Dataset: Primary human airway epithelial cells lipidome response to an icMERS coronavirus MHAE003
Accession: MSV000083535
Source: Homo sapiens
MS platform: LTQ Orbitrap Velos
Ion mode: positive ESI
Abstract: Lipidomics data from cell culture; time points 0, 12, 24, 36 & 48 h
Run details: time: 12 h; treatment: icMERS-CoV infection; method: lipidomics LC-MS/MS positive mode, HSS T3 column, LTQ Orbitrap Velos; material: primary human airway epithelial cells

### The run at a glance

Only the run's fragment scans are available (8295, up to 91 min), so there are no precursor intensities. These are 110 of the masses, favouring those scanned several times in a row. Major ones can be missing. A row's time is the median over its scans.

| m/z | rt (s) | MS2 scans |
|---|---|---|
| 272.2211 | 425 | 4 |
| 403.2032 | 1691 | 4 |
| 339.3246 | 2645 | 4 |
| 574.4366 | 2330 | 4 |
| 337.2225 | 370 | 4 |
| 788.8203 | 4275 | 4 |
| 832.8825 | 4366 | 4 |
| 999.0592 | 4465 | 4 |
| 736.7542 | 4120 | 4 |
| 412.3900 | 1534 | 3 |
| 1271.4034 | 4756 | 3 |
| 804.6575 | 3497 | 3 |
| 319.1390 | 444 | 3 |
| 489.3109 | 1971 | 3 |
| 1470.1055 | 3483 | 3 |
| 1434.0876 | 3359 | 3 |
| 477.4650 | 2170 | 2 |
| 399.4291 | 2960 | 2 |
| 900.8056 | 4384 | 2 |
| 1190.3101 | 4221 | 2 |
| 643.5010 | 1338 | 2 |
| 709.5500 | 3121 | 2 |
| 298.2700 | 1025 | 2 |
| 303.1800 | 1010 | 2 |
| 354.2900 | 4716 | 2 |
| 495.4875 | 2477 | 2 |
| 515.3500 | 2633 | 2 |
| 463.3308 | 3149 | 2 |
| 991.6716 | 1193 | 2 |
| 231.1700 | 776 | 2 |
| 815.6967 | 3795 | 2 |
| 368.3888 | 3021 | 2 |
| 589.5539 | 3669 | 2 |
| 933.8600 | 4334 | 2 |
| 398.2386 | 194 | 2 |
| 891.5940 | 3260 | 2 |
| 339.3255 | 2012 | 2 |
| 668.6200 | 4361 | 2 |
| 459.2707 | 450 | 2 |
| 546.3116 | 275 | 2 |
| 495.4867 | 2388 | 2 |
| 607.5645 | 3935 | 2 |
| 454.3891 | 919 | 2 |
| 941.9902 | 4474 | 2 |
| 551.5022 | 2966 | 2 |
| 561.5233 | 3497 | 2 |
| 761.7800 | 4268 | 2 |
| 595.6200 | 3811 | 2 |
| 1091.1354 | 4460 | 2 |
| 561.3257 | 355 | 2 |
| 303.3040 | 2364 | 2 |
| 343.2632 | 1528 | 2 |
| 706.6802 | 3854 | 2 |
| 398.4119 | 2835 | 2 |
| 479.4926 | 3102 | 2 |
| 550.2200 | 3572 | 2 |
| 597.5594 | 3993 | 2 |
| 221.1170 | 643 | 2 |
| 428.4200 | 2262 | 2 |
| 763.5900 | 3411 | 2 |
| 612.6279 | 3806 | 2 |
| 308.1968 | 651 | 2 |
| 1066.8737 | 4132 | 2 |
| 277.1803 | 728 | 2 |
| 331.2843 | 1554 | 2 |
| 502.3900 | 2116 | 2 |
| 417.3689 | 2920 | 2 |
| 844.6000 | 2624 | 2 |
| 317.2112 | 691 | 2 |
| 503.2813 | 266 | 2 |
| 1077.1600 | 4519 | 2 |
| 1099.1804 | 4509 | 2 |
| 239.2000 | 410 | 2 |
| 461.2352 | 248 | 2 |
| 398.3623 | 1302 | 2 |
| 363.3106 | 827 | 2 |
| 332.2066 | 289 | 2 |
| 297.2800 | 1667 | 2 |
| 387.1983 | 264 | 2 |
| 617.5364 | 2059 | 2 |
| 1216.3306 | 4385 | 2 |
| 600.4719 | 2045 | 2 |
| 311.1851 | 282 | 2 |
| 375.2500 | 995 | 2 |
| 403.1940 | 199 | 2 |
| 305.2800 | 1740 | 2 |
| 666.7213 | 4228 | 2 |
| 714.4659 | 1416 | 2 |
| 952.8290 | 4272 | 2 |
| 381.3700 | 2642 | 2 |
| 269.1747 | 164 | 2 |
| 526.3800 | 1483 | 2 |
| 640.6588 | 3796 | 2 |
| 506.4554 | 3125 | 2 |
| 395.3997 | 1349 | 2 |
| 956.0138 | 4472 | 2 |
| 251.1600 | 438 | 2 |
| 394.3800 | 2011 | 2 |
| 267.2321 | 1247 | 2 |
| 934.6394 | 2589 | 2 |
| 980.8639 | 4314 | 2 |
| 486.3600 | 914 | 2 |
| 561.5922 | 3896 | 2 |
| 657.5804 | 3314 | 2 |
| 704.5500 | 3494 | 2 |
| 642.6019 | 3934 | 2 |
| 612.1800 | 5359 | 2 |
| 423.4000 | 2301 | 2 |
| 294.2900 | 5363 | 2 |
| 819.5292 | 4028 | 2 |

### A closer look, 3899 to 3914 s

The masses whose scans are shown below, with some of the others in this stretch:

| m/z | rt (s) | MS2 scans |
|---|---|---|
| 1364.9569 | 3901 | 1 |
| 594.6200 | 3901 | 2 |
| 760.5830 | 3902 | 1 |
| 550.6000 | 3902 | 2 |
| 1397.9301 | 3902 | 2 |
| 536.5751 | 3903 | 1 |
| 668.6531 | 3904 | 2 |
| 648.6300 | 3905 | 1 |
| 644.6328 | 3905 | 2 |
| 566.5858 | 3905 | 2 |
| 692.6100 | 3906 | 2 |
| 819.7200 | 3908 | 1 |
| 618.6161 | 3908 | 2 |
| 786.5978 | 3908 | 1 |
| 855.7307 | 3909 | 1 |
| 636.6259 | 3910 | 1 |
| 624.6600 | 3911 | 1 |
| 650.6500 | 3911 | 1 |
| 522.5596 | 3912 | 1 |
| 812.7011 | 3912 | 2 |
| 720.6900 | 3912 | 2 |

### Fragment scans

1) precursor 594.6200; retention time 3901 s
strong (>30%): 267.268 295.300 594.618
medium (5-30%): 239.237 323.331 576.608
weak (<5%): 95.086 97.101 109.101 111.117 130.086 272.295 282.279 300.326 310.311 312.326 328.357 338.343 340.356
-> Tentative composition C39H80NO2+. This scan alone may not settle the call. Confidence 0.75.
Fragment ions: 594.618 = C39H80NO2+ (precursor) | 576.608 = C39H78NO+ | 328.357 = C21H46NO+ | 323.331 = C22H43O+ | 300.326 = C19H42NO+ | 295.300 = C20H39O+ | 267.268 = C18H35O+ | 239.237 = C16H31O+

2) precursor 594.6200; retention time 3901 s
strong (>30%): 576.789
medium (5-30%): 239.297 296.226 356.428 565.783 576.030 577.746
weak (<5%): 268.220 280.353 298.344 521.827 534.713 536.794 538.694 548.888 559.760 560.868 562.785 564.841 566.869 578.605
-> Likely inorganic or metal-containing ion. Confidence 0.65.

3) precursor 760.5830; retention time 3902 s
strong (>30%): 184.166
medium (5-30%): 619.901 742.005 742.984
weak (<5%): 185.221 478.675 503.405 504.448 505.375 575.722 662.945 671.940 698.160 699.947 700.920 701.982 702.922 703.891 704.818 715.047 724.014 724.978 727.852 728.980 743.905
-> Tentative composition C42H83NO8P+. Some main peaks are unassigned, so the spectrum may be mixed.

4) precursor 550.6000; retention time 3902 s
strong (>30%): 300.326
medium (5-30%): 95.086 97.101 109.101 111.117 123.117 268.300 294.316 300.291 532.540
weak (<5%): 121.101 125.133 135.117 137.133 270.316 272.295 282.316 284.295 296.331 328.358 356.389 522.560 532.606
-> By mass alone: 123.117 C9H15+, 111.117 C8H15+, 109.101 C8H13+, 97.101 C7H13+, 95.086 C7H11+. Formula: undetermined. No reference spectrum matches.

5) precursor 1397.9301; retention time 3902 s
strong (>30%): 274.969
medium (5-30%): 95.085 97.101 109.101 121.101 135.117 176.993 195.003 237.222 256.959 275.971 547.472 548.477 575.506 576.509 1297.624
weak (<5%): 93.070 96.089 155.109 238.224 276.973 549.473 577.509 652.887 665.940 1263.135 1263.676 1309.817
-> Tentatively the lipid CL 66:4 (C75H138O17P2, [M+Na]+). The selected precursor is its M+2 isotope peak. Confidence 0.55.

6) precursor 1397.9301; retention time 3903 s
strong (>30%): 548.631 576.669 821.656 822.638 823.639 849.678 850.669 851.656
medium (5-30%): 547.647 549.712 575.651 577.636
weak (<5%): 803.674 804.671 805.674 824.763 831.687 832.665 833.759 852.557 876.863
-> Tentative composition C75H138NaO17P2+. The selected precursor is its M+2 isotope peak.

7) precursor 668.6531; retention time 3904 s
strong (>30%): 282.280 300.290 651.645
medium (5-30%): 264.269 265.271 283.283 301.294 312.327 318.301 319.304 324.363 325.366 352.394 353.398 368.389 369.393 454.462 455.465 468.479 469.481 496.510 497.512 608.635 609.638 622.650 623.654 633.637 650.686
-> Ion formula C42H86NO4+; adduct and structure open.

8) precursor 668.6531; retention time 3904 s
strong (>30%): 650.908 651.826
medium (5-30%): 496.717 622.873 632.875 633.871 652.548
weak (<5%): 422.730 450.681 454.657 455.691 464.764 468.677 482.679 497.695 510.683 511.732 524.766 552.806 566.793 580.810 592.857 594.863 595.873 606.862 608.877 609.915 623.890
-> Likely inorganic or metal-containing ion. Confidence 0.65.

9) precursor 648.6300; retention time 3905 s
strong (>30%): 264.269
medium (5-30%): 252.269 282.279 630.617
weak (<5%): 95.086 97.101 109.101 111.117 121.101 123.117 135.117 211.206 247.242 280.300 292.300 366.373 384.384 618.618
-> Cer 18:1;O2/24:1, C42H81NO3, [M+H]+; ceramide by its class-specific fragments.
Fragment ions: 630.617 = C42H80NO2+ | 618.618 = C41H80NO2+ | 292.300 = C20H38N+ | 282.279 = C18H36NO+ | 264.269 = C18H34N+ | 252.269 = C17H34N+

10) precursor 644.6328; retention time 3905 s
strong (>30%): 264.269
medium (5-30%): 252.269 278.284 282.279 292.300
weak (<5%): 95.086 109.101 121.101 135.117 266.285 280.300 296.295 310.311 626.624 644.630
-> The fragments point to ceramide: Cer 18:1;O2/25:1, C43H83NO3, [M+H-H2O]+.
Fragment ions: 644.630 = C43H82NO2+ (precursor) | 292.300 = C20H38N+ | 282.279 = C18H36NO+ | 278.284 = C19H36N+ | 264.269 = C18H34N+ | 252.269 = C17H34N+

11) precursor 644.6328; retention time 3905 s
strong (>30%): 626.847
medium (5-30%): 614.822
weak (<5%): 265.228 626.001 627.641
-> Ion formula C43H82NO2+; adduct and structure open. This scan alone may not settle the call. Some main peaks are unassigned, so the spectrum may be mixed.

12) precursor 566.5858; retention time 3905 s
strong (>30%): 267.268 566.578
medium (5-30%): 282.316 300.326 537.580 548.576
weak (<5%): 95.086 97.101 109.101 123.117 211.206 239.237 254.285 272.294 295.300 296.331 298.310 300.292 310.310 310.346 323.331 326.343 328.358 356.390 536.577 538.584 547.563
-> C37H76NO2+; most likely C37H75NO2 as [M+H]+. No structure assigned. Confidence 0.91.
Fragment ions: 548.576 = C37H74NO+ | 300.326 = C19H42NO+ | 282.316 = C19H40N+ | 267.268 = C18H35O+

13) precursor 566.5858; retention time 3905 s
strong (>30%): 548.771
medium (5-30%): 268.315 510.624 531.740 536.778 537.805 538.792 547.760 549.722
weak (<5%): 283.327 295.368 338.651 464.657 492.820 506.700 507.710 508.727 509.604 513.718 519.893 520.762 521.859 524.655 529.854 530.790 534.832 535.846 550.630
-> Likely inorganic or metal-containing ion. Confidence 0.65.

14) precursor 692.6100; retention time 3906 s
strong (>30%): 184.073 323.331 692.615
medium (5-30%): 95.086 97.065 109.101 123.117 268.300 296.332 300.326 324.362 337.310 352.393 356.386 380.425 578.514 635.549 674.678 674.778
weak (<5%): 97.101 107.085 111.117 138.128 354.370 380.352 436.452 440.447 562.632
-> By mass alone: 138.128 C9H16N+, 123.117 C9H15+, 111.117 C8H15+, 109.101 C8H13+, 107.085 C8H11+, 97.101 C7H13+, 97.065 C6H9O+, 95.086 C7H11+. Formula: undetermined. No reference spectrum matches.

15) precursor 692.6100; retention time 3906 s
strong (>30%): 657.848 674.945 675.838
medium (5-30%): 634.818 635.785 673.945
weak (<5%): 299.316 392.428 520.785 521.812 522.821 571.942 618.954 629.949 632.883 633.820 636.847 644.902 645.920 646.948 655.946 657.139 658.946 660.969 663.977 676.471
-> Likely inorganic or metal-containing ion. Confidence 0.65.

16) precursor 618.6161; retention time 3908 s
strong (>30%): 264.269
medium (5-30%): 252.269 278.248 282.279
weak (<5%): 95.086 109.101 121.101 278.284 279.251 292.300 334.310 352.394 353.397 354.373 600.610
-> Cer 18:1;O2/23:0, C41H81NO3, [M+H-H2O]+; ceramide by its class-specific fragments.
Fragment ions: 282.279 = C18H36NO+ | 278.248 = C18H32NO+ | 264.269 = C18H34N+ | 252.269 = C17H34N+

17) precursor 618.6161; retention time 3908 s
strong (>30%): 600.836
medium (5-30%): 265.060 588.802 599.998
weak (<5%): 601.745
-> Likely inorganic or metal-containing ion. Confidence 0.65.

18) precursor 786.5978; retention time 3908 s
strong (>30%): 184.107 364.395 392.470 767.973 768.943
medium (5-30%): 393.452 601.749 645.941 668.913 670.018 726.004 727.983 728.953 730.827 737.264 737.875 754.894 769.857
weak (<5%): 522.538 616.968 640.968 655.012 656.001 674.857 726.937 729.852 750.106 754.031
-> Tentative composition C44H85NO8P+. This scan alone may not settle the call. Some main peaks are unassigned, so the spectrum may be mixed.

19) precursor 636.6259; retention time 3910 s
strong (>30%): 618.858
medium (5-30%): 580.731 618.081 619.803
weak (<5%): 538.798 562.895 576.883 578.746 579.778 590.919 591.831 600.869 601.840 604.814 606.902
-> Tentative composition C41H82NO3+. This scan alone may not settle the call.

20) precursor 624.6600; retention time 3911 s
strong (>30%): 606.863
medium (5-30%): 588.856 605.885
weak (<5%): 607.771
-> Likely inorganic or metal-containing ion. Confidence 0.65.

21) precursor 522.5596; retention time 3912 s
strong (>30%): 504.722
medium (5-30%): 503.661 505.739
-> Ion formula C35H72NO+; adduct and structure open. This scan alone may not settle the call.

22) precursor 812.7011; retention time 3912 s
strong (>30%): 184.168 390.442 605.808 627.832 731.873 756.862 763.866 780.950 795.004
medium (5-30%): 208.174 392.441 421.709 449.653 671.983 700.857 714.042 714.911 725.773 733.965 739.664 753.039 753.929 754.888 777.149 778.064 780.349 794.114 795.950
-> Tentative composition C48H94NO8+. This scan alone may not settle the call. Some main peaks are unassigned, so the spectrum may be mixed.

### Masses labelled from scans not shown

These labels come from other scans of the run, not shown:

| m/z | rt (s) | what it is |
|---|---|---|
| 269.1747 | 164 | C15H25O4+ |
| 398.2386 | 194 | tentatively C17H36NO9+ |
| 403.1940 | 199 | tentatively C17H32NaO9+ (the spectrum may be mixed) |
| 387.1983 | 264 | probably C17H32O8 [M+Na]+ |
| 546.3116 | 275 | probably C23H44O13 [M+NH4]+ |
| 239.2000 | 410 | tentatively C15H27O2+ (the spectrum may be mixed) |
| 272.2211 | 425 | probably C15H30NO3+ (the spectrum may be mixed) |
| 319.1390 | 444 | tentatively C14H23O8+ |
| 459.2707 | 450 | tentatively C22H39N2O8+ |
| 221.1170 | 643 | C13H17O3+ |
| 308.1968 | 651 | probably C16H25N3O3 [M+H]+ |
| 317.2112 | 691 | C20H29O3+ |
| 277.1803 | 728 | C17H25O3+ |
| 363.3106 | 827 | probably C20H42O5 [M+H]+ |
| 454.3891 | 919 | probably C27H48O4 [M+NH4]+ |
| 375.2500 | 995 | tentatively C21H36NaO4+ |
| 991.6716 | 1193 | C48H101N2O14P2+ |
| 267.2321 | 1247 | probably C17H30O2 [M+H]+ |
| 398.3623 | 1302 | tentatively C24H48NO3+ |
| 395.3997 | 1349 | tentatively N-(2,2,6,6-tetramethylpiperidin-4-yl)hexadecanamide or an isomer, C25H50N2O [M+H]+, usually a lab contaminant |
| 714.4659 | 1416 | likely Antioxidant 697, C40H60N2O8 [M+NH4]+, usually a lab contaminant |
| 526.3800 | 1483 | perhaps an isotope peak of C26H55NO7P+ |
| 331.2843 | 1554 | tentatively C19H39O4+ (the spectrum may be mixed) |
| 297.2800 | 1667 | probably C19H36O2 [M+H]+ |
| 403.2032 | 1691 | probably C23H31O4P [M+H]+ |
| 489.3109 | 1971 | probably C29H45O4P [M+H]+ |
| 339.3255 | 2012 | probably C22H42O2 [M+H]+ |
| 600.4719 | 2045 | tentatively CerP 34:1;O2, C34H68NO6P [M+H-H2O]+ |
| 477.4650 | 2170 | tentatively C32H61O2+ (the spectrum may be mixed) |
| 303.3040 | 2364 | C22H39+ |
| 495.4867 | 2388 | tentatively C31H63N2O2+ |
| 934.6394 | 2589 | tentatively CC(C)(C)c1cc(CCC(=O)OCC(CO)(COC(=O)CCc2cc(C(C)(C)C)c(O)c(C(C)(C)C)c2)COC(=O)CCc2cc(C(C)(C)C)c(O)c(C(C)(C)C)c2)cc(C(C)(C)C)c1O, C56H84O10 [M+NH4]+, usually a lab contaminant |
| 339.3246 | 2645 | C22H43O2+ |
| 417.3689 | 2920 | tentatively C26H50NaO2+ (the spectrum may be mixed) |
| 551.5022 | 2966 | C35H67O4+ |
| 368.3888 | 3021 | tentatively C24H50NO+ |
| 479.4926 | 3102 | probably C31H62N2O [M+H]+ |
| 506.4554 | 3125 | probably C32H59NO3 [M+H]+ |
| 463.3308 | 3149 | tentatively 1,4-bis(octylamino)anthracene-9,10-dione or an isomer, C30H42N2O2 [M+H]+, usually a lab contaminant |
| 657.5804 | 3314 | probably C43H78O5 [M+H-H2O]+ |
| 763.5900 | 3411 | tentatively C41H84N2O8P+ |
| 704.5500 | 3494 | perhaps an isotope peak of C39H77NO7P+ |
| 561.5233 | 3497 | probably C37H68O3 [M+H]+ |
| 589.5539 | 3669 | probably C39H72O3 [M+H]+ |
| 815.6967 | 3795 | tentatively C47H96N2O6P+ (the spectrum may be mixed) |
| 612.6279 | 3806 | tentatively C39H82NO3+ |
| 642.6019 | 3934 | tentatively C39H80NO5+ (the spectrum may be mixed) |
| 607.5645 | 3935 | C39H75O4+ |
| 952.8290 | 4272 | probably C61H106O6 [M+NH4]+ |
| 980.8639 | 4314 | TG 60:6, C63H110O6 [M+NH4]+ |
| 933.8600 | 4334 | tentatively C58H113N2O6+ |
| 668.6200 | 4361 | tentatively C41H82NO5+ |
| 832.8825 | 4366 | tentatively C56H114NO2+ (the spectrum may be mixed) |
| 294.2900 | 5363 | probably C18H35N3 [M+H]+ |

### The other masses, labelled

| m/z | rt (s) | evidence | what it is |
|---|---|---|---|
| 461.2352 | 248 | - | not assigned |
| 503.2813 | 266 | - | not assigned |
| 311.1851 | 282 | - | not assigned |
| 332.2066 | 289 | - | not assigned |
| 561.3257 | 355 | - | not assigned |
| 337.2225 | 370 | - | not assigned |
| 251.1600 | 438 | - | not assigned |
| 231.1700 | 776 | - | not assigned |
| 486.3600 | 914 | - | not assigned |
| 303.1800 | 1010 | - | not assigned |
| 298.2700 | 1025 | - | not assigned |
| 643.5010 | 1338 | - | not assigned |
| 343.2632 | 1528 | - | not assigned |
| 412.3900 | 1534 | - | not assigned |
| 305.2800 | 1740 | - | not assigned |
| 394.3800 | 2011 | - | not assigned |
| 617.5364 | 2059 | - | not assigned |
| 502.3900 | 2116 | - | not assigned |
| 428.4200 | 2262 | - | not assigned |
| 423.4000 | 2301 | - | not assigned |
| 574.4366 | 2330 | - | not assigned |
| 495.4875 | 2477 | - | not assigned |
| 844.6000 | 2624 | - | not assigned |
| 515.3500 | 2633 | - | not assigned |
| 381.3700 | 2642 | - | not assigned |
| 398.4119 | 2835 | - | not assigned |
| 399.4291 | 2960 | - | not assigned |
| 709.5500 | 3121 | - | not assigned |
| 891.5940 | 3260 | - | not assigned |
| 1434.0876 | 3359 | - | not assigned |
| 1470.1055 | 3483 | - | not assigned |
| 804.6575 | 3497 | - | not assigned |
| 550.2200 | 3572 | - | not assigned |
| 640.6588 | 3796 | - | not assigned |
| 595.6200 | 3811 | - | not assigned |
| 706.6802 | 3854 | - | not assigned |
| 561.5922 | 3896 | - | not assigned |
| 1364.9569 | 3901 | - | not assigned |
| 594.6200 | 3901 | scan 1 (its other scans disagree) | tentatively C39H80NO2+ |
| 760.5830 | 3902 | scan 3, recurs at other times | tentatively C42H83NO8P+ (the spectrum may be mixed) (perhaps background, or a peak's tail) |
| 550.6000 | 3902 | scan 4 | not assigned |
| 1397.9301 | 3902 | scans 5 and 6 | perhaps an isotope peak of C75H138NaO17P2+ |
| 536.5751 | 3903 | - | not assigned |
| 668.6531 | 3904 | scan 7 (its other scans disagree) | probably C42H86NO4+ |
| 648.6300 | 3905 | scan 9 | Cer 18:1;O2/24:1, C42H81NO3 [M+H]+ |
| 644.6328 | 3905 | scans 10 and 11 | Cer 18:1;O2/25:1, C43H83NO3 [M+H-H2O]+ |
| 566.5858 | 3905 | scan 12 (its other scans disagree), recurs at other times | probably C37H75NO2 [M+H]+ (perhaps background, or a peak's tail) |
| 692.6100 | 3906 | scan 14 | not assigned |
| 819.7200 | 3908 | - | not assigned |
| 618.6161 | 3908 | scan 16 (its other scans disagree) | Cer 18:1;O2/23:0, C41H81NO3 [M+H-H2O]+ |
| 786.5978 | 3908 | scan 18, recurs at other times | tentatively C44H85NO8P+ (the spectrum may be mixed) (perhaps background, or a peak's tail) |
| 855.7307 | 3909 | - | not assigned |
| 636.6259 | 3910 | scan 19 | tentatively C41H82NO3+ |
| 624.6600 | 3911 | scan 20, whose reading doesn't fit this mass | not assigned |
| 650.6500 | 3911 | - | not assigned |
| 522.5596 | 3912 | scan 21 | probably C35H72NO+ |
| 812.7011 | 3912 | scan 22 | tentatively C48H94NO8+ (the spectrum may be mixed) |
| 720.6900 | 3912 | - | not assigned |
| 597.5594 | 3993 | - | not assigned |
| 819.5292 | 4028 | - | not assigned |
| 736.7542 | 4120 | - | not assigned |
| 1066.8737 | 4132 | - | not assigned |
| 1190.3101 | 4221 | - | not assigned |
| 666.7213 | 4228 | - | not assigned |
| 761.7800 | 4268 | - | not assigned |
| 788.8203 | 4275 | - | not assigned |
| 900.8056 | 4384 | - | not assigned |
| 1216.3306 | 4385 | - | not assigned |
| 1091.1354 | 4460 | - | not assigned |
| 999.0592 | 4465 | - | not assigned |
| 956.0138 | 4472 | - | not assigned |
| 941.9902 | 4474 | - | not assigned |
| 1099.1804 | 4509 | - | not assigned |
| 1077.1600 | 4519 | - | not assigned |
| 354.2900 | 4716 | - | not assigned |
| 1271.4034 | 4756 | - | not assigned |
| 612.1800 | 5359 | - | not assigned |